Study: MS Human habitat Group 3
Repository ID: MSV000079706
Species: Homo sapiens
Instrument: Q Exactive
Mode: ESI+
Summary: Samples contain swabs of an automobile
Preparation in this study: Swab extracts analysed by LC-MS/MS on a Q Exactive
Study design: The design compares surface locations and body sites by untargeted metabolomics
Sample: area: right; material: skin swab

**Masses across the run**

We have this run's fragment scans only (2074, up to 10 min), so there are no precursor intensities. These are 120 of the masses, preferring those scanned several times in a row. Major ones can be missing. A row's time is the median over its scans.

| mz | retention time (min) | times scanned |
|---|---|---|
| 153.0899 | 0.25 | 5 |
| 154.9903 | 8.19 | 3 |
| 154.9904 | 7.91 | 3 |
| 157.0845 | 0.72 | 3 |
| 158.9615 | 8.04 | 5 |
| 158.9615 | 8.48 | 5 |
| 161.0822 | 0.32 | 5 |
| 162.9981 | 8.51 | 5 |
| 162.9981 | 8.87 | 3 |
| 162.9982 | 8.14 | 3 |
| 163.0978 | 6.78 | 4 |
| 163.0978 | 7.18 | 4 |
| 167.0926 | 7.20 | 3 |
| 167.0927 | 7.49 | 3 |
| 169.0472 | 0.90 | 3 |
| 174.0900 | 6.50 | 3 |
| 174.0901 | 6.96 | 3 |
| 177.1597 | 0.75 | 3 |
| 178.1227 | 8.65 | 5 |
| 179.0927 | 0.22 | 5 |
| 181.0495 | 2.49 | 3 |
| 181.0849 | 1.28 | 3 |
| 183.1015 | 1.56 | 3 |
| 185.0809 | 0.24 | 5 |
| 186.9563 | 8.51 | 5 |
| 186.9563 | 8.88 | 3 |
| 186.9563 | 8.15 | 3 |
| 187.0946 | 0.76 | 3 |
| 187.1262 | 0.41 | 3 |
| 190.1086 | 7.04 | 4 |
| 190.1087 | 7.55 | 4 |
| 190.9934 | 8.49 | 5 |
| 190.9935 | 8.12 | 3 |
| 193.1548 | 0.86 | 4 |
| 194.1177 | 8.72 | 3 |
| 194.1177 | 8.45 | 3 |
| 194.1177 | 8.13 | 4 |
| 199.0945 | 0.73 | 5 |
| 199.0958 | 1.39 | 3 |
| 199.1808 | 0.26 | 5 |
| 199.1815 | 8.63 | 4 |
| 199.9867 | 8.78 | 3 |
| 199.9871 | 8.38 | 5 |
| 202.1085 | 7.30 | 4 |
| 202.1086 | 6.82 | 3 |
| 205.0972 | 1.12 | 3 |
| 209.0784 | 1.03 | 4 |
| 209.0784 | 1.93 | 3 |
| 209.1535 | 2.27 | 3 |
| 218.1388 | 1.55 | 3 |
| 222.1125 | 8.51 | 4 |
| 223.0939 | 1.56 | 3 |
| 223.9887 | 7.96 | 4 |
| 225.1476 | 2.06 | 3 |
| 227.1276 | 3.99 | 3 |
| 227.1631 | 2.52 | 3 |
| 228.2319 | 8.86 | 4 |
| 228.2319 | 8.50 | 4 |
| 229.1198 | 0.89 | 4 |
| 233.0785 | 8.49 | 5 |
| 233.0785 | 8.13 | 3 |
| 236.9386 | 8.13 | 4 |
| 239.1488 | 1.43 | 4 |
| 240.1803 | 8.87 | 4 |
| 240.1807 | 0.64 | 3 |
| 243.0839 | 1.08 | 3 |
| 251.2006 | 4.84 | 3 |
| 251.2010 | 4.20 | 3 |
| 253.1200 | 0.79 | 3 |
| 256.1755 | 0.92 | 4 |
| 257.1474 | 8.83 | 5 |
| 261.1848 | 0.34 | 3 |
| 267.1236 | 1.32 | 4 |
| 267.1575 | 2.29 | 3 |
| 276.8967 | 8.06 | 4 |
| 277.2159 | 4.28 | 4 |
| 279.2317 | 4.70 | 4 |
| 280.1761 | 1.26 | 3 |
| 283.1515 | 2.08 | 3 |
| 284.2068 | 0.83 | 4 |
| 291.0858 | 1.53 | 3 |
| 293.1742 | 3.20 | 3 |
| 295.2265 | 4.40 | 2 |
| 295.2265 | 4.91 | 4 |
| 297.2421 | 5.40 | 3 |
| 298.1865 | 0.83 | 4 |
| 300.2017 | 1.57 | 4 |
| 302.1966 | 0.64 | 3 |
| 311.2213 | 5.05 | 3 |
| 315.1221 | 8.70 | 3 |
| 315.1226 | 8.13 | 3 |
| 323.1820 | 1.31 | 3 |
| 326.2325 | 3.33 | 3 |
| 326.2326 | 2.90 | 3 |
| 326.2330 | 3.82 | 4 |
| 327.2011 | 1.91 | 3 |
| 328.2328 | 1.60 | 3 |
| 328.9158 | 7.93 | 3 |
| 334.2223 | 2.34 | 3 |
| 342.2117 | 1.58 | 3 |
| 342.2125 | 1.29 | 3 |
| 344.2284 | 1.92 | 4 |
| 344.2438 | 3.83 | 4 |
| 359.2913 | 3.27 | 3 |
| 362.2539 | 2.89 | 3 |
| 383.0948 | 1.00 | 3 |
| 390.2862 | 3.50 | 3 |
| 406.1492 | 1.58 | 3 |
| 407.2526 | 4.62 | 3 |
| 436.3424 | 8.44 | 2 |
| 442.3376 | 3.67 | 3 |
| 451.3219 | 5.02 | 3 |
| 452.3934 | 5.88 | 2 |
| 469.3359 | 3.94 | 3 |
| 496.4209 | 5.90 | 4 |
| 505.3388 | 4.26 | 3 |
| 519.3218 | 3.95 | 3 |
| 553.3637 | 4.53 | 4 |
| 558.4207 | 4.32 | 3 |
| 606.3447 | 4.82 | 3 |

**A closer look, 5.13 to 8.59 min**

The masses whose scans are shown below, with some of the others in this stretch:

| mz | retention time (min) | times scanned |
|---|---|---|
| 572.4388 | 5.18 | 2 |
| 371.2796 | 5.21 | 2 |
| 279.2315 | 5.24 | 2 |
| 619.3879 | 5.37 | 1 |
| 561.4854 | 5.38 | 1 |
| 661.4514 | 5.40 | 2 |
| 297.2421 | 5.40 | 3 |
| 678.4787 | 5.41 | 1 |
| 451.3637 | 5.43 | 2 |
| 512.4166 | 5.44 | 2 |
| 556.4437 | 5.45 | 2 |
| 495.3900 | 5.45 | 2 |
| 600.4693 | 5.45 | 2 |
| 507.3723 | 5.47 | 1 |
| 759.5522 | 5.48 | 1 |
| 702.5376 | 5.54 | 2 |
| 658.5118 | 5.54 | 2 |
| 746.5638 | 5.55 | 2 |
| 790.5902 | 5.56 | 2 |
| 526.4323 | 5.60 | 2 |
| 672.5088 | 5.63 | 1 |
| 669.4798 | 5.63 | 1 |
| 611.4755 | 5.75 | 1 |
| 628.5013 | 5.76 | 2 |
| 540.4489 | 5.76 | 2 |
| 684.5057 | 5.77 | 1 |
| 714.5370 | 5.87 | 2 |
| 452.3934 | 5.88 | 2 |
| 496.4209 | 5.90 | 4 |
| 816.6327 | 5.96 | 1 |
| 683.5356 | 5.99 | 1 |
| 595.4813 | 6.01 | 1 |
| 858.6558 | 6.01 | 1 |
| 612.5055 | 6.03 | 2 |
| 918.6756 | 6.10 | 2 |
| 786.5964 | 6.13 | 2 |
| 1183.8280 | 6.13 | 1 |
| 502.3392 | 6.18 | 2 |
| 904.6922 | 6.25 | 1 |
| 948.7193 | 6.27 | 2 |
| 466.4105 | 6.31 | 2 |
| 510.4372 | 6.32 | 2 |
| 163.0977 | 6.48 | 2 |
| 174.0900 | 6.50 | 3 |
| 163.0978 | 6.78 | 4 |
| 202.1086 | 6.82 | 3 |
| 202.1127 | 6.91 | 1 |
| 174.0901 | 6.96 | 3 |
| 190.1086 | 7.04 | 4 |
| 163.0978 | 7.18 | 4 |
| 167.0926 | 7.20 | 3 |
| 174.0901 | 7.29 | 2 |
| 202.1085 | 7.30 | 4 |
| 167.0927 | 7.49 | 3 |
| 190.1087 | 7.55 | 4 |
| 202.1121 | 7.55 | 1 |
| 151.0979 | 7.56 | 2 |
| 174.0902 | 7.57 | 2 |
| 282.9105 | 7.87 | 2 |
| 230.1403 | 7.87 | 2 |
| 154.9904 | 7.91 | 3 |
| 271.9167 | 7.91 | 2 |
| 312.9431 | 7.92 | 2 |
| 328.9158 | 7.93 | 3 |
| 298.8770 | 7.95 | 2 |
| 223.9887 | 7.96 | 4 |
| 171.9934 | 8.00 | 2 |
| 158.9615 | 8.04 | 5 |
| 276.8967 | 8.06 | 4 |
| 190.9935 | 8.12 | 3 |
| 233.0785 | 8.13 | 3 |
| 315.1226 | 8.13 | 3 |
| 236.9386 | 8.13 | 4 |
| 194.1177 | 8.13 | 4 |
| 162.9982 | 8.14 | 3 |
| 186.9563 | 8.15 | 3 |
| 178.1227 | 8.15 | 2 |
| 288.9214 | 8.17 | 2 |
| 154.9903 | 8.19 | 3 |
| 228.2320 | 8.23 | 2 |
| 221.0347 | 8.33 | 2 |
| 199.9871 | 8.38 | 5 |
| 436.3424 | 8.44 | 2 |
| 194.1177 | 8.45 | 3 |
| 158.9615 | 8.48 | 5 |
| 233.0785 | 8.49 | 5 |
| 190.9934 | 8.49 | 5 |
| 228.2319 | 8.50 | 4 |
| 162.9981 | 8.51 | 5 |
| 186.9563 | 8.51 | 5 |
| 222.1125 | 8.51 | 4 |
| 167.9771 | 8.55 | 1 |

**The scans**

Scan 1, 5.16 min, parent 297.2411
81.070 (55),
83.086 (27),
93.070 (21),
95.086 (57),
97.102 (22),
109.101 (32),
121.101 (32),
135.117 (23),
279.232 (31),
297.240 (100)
Tentative: FA 18:2;O (C18H32O3, [M+H]+). Class: fatty acid.
Peak formulas, by exact mass: 81.070 C6H9+ | 83.086 C6H11+ | 93.070 C7H9+ | 95.086 C7H11+ | 97.102 C7H13+ | 109.101 C8H13+ | 121.101 C9H13+ | 135.117 C10H15+ | 279.232 C18H31O2+ (loss of H2O) | 297.240 C18H33O3+ (precursor)

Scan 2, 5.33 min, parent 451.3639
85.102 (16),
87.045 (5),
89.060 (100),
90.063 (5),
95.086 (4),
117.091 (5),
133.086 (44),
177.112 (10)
Composition C24H51O7+; not identified further. Likely class: Organooxygen compounds.
Peak formulas, by exact mass: 85.102 C6H13+ | 87.045 C4H7O2+ | 95.086 C7H11+ | 117.091 C6H13O2+

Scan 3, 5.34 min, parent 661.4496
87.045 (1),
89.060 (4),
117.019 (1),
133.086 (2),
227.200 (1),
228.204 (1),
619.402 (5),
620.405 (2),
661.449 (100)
Likely formula C33H66O11 ([M+Na]+, ion C33H66NaO11+).
Peak formulas, by exact mass: 87.045 C4H7O2+ | 89.060 C4H9O2+ | 117.019 C4H5O4+ | 227.200 C14H27O2+ | 619.402 C30H60NaO11+ (loss of C3H6) | 661.449 C33H66NaO11+ (precursor)
Chance of each structure for C33H66O11 [M+Na]+: CCCCCCCCCCCC(=O)OCCOCCOCCOCCOCCOCCOCCOCCOCCOC(C)C, p=0.49 | none of these, p=0.51

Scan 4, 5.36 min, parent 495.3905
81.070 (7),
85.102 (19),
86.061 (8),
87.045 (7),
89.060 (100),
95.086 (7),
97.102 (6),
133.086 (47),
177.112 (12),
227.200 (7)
Composition C26H55O8+; not identified further. Likely class: Organooxygen compounds.
Peak formulas, by exact mass: 81.070 C6H9+ | 85.102 C6H13+ | 87.045 C4H7O2+ | 89.060 C4H9O2+ | 95.086 C7H11+ | 97.102 C7H13+ | 177.112 C8H17O4+ | 227.200 C14H27O2+

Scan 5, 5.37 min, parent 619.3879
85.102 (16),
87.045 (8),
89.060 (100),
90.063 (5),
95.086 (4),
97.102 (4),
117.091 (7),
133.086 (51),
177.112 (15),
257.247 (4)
Fragments with one fitting formula: 117.091 C6H13O2+, 89.060 C4H9O2+, 87.045 C4H7O2+, 85.102 C6H13+.

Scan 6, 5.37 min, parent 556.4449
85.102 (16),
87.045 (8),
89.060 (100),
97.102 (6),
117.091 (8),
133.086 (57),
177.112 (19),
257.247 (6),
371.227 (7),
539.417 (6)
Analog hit: Polidocanol | CCCCCCCCCCCCOCCOCCOCCOCCOCCOCCOCCOCCOCCO | [M+NH4]+ | delta -44.0262 | -C2H4O. (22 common, 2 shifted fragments) Likely C28H58O9, observed as [M+NH4]+. The scaffold is a hypothesis.
Peak formulas, by exact mass: 85.102 C6H13+ | 87.045 C4H7O2+ | 89.060 C4H9O2+ | 97.102 C7H13+ | 117.091 C6H13O2+ | 177.112 C8H17O4+ | 257.247 C16H33O2+ | 371.227 C16H35O9+ | 539.417 C28H59O9+ (loss of NH3)

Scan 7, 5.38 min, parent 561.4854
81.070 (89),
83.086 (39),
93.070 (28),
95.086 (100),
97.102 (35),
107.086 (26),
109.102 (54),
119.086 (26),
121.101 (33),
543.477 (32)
Composition C36H65O4+; not identified further. Likely class: Fatty Acyls.
Peak formulas, by exact mass: 81.070 C6H9+ | 83.086 C6H11+ | 93.070 C7H9+ | 95.086 C7H11+ | 97.102 C7H13+ | 107.086 C8H11+ | 109.102 C8H13+ | 119.086 C9H11+ | 121.101 C9H13+ | 543.477 C36H63O3+ (loss of H2O)

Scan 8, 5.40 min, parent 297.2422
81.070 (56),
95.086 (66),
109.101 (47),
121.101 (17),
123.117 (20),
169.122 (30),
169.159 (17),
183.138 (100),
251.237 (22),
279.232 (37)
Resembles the [M+H-H2O]+ spectrum of FA 18:2 (m/z 263.2369); the precursor differs by +H2O2. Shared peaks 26, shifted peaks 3. Ion formula C18H33O3+. The formula is firmer than the structure.
Peak formulas, by exact mass: 81.070 C6H9+ | 95.086 C7H11+ | 109.101 C8H13+ | 121.101 C9H13+ | 123.117 C9H15+ | 169.122 C10H17O2+ | 183.138 C11H19O2+ | 279.232 C18H31O2+ (loss of H2O)

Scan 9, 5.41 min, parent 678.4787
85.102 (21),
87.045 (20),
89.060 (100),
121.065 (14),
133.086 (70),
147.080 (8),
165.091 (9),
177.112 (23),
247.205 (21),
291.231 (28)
Tentatively CCCCCCCCCc1ccc(OCCOCCOCCOCCOCCOCCOCCOCCOCCOCCO)cc1 or a related isomer (C35H64O11, [M+NH4]+). Likely class: Phenol ethers.
Peak formulas, by exact mass: 85.102 C6H13+ | 87.045 C4H7O2+ | 89.060 C4H9O2+ | 121.065 C8H9O+ | 147.080 C10H11O+ | 165.091 C10H13O2+ | 177.112 C8H17O4+ | 247.205 C17H27O+ | 291.231 C19H31O2+
Chance of each structure for C35H64O11 [M+NH4]+: CCCCCCCCCc1ccc(OCCOCCOCCOCCOCCOCCOCCOCCOCCOCCO)cc1, p=0.18 | CCCCCCC(C)(C)c1ccc(OCCOCCOCCOCCOCCOCCOCCOCCOCCOCCO)cc1, p=0.14 | CC(C)CC(C)CC(C)c1ccc(OCCOCCOCCOCCOCCOCCOCCOCCOCCOCCO)cc1, p=0.06 | none of these, p=0.62

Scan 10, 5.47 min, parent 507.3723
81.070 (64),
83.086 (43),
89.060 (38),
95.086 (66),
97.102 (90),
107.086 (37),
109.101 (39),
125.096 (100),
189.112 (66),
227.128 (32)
Candidate ion formulas, none certain: C27H55O6S+ 0.11. Fragments with one fitting formula: 109.101 C8H13+, 107.086 C8H11+, 97.102 C7H13+, 95.086 C7H11+, 89.060 C4H9O2+, 83.086 C6H11+, 81.070 C6H9+.

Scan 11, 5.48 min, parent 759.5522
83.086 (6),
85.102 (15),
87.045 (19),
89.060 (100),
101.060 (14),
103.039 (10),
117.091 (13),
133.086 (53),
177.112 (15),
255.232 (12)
Candidate ion formulas, none certain: C42H80O9P+ 0.51. The first would be C42H79O9P as [M+H]+. Assuming C42H80O9P+: assigned product ions: 255.232 C16H31O2+, 117.091 C6H13O2+, 103.039 C4H7O3+, 101.060 C5H9O2+, 87.045 C4H7O2+, 85.102 C6H13+, 83.086 C6H11+.

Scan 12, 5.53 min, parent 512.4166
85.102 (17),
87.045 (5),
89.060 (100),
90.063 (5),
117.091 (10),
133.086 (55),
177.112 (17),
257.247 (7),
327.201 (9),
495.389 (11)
Likely Dodecylheptaglycol, CCCCCCCCCCCCOCCOCCOCCOCCOCCOCCOCCO or a close isomer (C26H54O8, [M+NH4]+). Likely class: Organooxygen compounds.
Peak formulas, by exact mass: 85.102 C6H13+ | 87.045 C4H7O2+ | 89.060 C4H9O2+ | 117.091 C6H13O2+ | 177.112 C8H17O4+ | 257.247 C16H33O2+ | 327.201 C14H31O8+ | 495.389 C26H55O8+ (loss of NH3)

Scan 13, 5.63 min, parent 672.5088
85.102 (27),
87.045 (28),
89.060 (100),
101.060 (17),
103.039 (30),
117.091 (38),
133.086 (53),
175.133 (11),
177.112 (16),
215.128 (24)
Fragments with one fitting formula: 117.091 C6H13O2+, 103.039 C4H7O3+, 101.060 C5H9O2+, 89.060 C4H9O2+, 87.045 C4H7O2+, 85.102 C6H13+.

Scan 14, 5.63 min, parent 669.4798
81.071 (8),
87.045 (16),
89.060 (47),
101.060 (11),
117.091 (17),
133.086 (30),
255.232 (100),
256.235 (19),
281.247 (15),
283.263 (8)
Candidate ion formulas, none certain: C34H69O12+ 0.14. Fragments with one fitting formula: 117.091 C6H13O2+, 101.060 C5H9O2+, 89.060 C4H9O2+, 87.045 C4H7O2+, 81.071 C6H9+.

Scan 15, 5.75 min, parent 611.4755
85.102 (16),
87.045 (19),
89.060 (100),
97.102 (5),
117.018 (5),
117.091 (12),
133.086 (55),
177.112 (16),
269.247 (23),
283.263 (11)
Fragments with one fitting formula: 117.091 C6H13O2+, 89.060 C4H9O2+, 87.045 C4H7O2+, 85.102 C6H13+.

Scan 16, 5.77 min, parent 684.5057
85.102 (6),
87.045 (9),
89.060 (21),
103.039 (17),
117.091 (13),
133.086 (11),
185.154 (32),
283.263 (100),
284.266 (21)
Candidate ion formulas, none certain: C38H70NO9+ 0.41. Fragments with one fitting formula: 117.091 C6H13O2+, 103.039 C4H7O3+, 89.060 C4H9O2+, 87.045 C4H7O2+, 85.102 C6H13+.

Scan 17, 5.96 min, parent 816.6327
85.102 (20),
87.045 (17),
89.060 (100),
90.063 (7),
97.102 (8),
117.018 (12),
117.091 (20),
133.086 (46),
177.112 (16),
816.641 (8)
Tentative composition C42H88NO13+. What was isolated is the M+2 isotope of that ion.

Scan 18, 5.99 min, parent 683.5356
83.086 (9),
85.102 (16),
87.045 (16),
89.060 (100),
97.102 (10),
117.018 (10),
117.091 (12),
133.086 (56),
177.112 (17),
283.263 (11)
Fragments with one fitting formula: 117.091 C6H13O2+, 97.102 C7H13+, 89.060 C4H9O2+, 87.045 C4H7O2+, 85.102 C6H13+, 83.086 C6H11+.

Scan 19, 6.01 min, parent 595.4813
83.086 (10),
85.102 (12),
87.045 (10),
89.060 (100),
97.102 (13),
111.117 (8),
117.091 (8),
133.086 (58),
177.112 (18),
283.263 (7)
Tentative composition C32H67O9+.
Peak formulas, by exact mass: 83.086 C6H11+ | 85.102 C6H13+ | 87.045 C4H7O2+ | 97.102 C7H13+ | 111.117 C8H15+ | 117.091 C6H13O2+ | 283.263 C18H35O2+

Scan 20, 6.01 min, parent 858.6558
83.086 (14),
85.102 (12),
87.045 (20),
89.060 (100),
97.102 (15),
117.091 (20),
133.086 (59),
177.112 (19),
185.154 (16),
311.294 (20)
Likely formula C44H88O14 ([M+NH4]+, ion C44H92NO14+).
Peak formulas, by exact mass: 83.086 C6H11+ | 85.102 C6H13+ | 87.045 C4H7O2+ | 89.060 C4H9O2+ | 97.102 C7H13+ | 117.091 C6H13O2+ | 177.112 C8H17O4+ | 185.154 C11H21O2+ | 311.294 C20H39O2+
Chance of each structure for C44H88O14 [M+NH4]+: CCCCCCCCC=CCCCCCCCCOCCOCCOCCOCCOCCOCCOCCOCCOCCOCCOCCOCCOCCO (in silico), p=0.14 | none of these, p=0.86

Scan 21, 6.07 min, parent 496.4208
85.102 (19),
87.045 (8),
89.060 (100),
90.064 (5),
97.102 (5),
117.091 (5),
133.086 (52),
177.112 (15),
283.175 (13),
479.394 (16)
Tentatively 3,6,9,12,15,18-Hexaoxadotriacontan-1-ol, CCCCCCCCCCCCCCOCCOCCOCCOCCOCCOCCO or a related isomer (C26H54O7, [M+NH4]+). Likely class: Organooxygen compounds.
Peak formulas, by exact mass: 85.102 C6H13+ | 87.045 C4H7O2+ | 97.102 C7H13+ | 117.091 C6H13O2+ | 283.175 C12H27O7+ | 479.394 C26H55O7+ (loss of NH3)

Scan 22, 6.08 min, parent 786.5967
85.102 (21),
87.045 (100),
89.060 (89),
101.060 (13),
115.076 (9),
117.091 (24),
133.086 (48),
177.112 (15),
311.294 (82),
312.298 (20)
Likely formula C40H80O13 ([M+NH4]+, ion C40H84NO13+). A better scan would help confirm this.
Peak formulas, by exact mass: 85.102 C6H13+ | 87.045 C4H7O2+ | 89.060 C4H9O2+ | 101.060 C5H9O2+ | 115.076 C6H11O2+ | 117.091 C6H13O2+ | 177.112 C8H17O4+ | 311.294 C20H39O2+
Chance of each structure for C40H80O13 [M+NH4]+: CCCCCCCCCCCCCCCCCC(=O)OCCOCCOCCOCCOCCOCCOCCOCCOCCOCCOCCO, p=0.36 | none of these, p=0.64

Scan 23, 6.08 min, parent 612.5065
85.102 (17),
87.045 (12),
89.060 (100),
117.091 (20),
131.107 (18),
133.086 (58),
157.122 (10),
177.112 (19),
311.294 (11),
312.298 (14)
Likely formula C32H66O9 ([M+NH4]+, ion C32H70NO9+). A better scan would help confirm this.
Peak formulas, by exact mass: 85.102 C6H13+ | 87.045 C4H7O2+ | 117.091 C6H13O2+ | 131.107 C7H15O2+ | 157.122 C9H17O2+ | 311.294 C20H39O2+
Chance of each structure for C32H66O9 [M+NH4]+: CCCCCCCCCCCCCCCCOCCOCCOCCOCCOCCOCCOCCOCCO, p=0.38 | none of these, p=0.62

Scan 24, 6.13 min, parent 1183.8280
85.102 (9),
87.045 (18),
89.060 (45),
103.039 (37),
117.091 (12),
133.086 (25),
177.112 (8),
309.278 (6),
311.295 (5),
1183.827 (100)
Fragments with one fitting formula: 103.039 C4H7O3+, 89.060 C4H9O2+, 87.045 C4H7O2+, 85.102 C6H13+.

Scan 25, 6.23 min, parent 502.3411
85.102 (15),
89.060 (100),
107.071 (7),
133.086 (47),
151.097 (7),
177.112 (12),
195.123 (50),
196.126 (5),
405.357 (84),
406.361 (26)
Tentatively CCCCCCCCCCCCCCCOCCOCCOCCOCCOS(=O)(=O)O or a related isomer (C23H48O8S, [M+NH4]+). Likely class: Organic sulfuric acids and derivatives.
Peak formulas, by exact mass: 85.102 C6H13+ | 89.060 C4H9O2+ | 107.071 C4H11O3+ | 151.097 C6H15O4+ | 177.112 C8H17O4+ | 195.123 C8H19O5+ | 405.357 C23H49O5+ (loss of H3NO3S)

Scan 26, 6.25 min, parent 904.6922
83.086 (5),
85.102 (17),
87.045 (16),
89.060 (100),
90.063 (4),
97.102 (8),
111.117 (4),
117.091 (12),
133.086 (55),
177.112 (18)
Likely formula C46H94O15 ([M+NH4]+, ion C46H98NO15+). Likely class: Organooxygen compounds.
Peak formulas, by exact mass: 83.086 C6H11+ | 85.102 C6H13+ | 87.045 C4H7O2+ | 89.060 C4H9O2+ | 97.102 C7H13+ | 111.117 C8H15+ | 117.091 C6H13O2+ | 177.112 C8H17O4+
Chance of each structure for C46H94O15 [M+NH4]+: CCCCCCCCCCCCCCCCCCOCCOCCOCCOCCOCCOCCOCCOCCOCCOCCOCCOCCOCCOCCO, p=0.48 | none of these, p=0.52

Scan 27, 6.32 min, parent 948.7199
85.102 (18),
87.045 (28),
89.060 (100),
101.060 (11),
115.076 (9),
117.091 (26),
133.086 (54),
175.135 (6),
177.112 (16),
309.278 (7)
Likely formula C48H98O16 ([M+NH4]+, ion C48H102NO16+).
Peak formulas, by exact mass: 85.102 C6H13+ | 87.045 C4H7O2+ | 89.060 C4H9O2+ | 101.060 C5H9O2+ | 115.076 C6H11O2+ | 117.091 C6H13O2+ | 177.112 C8H17O4+ | 309.278 C20H37O2+
Chance of each structure for C48H98O16 [M+NH4]+: CCCCCCCCCCCCCCCCCCOCCOCCOCCOCCOCCOCCOCCOCCOCCOCCOCCOCCOCCOCCOCCO, p=0.48 | none of these, p=0.52

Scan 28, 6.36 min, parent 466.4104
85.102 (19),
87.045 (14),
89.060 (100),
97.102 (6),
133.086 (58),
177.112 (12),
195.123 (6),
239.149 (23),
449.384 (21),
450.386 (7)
Tentatively CCCCCCCCCCCCCCCOCCOCCOCCOCCOCCO or a related isomer (C25H52O6, [M+NH4]+). Likely class: Organooxygen compounds.
Peak formulas, by exact mass: 85.102 C6H13+ | 87.045 C4H7O2+ | 97.102 C7H13+ | 195.123 C8H19O5+ | 239.149 C10H23O6+ | 449.384 C25H53O6+ (loss of NH3)

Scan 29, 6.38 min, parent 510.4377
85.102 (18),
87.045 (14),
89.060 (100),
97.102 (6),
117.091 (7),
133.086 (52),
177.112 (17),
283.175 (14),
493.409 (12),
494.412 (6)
Tentatively CCCCCCCCCCCCCCCOCCOCCOCCOCCOCCOCCO or a related isomer (C27H56O7, [M+NH4]+). Likely class: Organooxygen compounds.
Peak formulas, by exact mass: 85.102 C6H13+ | 87.045 C4H7O2+ | 97.102 C7H13+ | 117.091 C6H13O2+ | 283.175 C12H27O7+ | 493.409 C27H57O7+ (loss of NH3)

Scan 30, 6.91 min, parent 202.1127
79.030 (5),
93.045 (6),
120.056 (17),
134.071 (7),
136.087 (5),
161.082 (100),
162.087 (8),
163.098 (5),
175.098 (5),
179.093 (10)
Not annotated.

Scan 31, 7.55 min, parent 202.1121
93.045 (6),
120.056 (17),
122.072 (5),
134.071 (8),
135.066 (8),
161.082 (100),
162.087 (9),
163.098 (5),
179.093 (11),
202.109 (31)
No annotation.

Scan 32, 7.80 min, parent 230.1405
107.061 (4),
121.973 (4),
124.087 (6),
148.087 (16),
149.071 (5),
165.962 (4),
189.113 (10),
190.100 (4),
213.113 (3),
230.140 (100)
Tentative composition C12H16N5+. A better scan would help confirm this.
Peak formulas, by exact mass: 107.061 C6H7N2+ | 124.087 C6H10N3+ | 148.087 C8H10N3+ (loss of C4H6N2) | 189.113 C10H13N4+ (loss of C2H3N) | 213.113 C12H13N4+ (loss of NH3) | 230.140 C12H16N5+ (precursor)

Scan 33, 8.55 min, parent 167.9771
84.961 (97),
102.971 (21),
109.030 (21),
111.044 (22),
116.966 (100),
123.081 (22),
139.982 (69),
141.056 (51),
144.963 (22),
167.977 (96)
Likely inorganic or metal-containing ion.

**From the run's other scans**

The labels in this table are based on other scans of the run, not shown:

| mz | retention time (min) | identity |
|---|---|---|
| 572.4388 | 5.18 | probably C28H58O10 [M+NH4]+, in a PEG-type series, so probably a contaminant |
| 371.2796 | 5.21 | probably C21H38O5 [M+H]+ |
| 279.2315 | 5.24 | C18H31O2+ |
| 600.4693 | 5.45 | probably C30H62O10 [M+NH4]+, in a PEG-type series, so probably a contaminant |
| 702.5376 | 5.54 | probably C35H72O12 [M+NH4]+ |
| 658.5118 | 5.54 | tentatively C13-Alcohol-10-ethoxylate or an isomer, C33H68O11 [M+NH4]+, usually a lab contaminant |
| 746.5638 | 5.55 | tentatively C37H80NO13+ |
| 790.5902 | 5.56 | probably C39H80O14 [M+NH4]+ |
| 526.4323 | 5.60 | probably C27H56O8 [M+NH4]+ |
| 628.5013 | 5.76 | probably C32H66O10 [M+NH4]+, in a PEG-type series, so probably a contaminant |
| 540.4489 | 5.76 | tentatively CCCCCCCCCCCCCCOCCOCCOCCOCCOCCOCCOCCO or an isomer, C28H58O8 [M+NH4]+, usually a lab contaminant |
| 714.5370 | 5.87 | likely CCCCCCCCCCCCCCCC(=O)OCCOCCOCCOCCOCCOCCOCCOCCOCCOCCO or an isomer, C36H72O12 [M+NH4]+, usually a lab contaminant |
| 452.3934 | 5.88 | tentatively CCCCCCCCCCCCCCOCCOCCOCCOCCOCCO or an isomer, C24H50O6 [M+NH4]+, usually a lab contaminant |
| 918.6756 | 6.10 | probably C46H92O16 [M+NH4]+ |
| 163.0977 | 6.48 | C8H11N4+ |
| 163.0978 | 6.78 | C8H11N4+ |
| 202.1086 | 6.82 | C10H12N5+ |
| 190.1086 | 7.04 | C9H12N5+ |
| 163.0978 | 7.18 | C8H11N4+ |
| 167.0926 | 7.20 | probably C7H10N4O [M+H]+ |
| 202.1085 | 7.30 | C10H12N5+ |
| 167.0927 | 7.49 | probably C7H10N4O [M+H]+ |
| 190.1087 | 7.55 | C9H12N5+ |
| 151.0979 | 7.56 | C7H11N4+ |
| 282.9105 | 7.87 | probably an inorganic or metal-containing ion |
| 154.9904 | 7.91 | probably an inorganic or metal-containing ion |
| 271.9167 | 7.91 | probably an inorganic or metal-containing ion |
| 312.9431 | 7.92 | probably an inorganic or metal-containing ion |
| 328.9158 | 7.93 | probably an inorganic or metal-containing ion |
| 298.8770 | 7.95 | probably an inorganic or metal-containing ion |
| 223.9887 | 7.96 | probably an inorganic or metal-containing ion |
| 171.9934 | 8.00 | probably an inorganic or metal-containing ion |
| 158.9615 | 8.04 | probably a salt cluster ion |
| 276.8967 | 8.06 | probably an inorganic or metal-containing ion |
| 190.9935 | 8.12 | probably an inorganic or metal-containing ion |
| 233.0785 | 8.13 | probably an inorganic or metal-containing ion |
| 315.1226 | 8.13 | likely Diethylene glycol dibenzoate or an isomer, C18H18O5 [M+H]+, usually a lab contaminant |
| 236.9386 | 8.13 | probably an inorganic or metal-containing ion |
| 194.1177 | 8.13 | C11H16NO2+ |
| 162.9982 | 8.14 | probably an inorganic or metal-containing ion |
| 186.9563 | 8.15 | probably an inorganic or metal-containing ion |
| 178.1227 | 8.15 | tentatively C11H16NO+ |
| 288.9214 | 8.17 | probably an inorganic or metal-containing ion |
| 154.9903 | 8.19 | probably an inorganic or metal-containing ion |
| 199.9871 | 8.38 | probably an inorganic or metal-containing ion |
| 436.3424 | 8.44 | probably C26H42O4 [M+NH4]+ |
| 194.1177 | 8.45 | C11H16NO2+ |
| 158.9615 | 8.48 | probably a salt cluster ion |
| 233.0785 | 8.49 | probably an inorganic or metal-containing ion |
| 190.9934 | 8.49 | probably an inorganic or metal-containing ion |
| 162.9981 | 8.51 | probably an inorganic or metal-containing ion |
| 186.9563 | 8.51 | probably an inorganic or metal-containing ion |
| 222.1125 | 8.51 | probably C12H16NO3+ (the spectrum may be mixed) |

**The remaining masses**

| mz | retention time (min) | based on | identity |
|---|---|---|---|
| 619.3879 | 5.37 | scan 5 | unknown |
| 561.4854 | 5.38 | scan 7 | C36H65O4+ |
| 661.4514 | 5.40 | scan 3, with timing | probably C33H66O11 [M+Na]+, though it may just be [M+H]+ of the molecule that gives 678.4787 (C35H64O11), usually a lab contaminant |
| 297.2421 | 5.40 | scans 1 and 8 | tentatively FA 18:2;O or an isomer, C18H32O3 [M+H]+ |
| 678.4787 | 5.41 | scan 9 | tentatively CCCCCCCCCc1ccc(OCCOCCOCCOCCOCCOCCOCCOCCOCCOCCO)cc1 or an isomer, C35H64O11 [M+NH4]+, usually a lab contaminant |
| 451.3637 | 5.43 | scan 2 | C24H51O7+, in a PEG-type series, so probably a contaminant |
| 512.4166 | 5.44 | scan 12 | likely Dodecylheptaglycol or an isomer, C26H54O8 [M+NH4]+, usually a lab contaminant |
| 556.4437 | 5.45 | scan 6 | probably C28H58O9 [M+NH4]+, in a PEG-type series, so probably a contaminant |
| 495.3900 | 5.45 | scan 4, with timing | probably [M+H]+ of the molecule that gives 512.4166 (likely Dodecylheptaglycol or an isomer), usually a lab contaminant |
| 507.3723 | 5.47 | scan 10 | unknown |
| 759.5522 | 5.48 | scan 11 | unknown |
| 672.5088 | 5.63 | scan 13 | unknown |
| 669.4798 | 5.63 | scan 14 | unknown |
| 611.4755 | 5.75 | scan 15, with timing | probably [M+H]+ of the molecule that gives 628.5013 (C32H66O10), in a PEG-type series, so probably a contaminant |
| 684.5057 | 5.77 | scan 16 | unknown |
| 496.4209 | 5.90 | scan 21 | tentatively 3,6,9,12,15,18-Hexaoxadotriacontan-1-ol or an isomer, C26H54O7 [M+NH4]+, usually a lab contaminant |
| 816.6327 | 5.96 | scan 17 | perhaps an isotope peak of C42H88NO13+ |
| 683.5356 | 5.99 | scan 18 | unknown |
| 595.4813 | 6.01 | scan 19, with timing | probably [M+H]+ of the molecule that gives 612.5055 (C32H66O9) |
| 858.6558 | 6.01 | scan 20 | probably C44H88O14 [M+NH4]+ |
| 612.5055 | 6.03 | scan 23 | probably C32H66O9 [M+NH4]+ |
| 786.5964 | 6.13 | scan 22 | probably C40H80O13 [M+NH4]+ |
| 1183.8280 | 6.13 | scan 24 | unknown |
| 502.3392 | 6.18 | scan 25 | tentatively CCCCCCCCCCCCCCCOCCOCCOCCOCCOS(=O)(=O)O or an isomer, C23H48O8S [M+NH4]+, usually a lab contaminant |
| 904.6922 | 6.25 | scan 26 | probably C46H94O15 [M+NH4]+, in a PEG-type series, so probably a contaminant |
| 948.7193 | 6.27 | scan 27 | probably C48H98O16 [M+NH4]+, in a PEG-type series, so probably a contaminant |
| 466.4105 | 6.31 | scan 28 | tentatively CCCCCCCCCCCCCCCOCCOCCOCCOCCOCCO or an isomer, C25H52O6 [M+NH4]+, usually a lab contaminant |
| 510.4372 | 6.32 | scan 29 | tentatively CCCCCCCCCCCCCCCOCCOCCOCCOCCOCCOCCO or an isomer, C27H56O7 [M+NH4]+, usually a lab contaminant |
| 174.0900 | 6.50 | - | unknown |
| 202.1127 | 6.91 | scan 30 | unknown |
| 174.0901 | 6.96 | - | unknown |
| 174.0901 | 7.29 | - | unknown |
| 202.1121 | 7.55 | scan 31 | unknown |
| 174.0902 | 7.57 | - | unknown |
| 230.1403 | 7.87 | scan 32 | tentatively C12H16N5+ |
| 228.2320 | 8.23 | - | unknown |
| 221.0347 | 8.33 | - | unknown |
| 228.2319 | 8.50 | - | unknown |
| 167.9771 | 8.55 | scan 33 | probably an inorganic or metal-containing ion |

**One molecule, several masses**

- At 5.44 min, 2 masses probably come from one molecule, likely Dodecylheptaglycol or an isomer (C26H54O8), usually a lab contaminant: 512.4166 [M+NH4]+ and 495.3900 [M+H]+.
- At 5.76 min, 2 masses probably come from one molecule, C32H66O10, in a PEG-type series, so probably a contaminant: 628.5013 [M+NH4]+ and 611.4755 [M+H]+.
- At 6.03 min, 2 masses probably come from one molecule, C32H66O9: 612.5055 [M+NH4]+ and 595.4813 [M+H]+.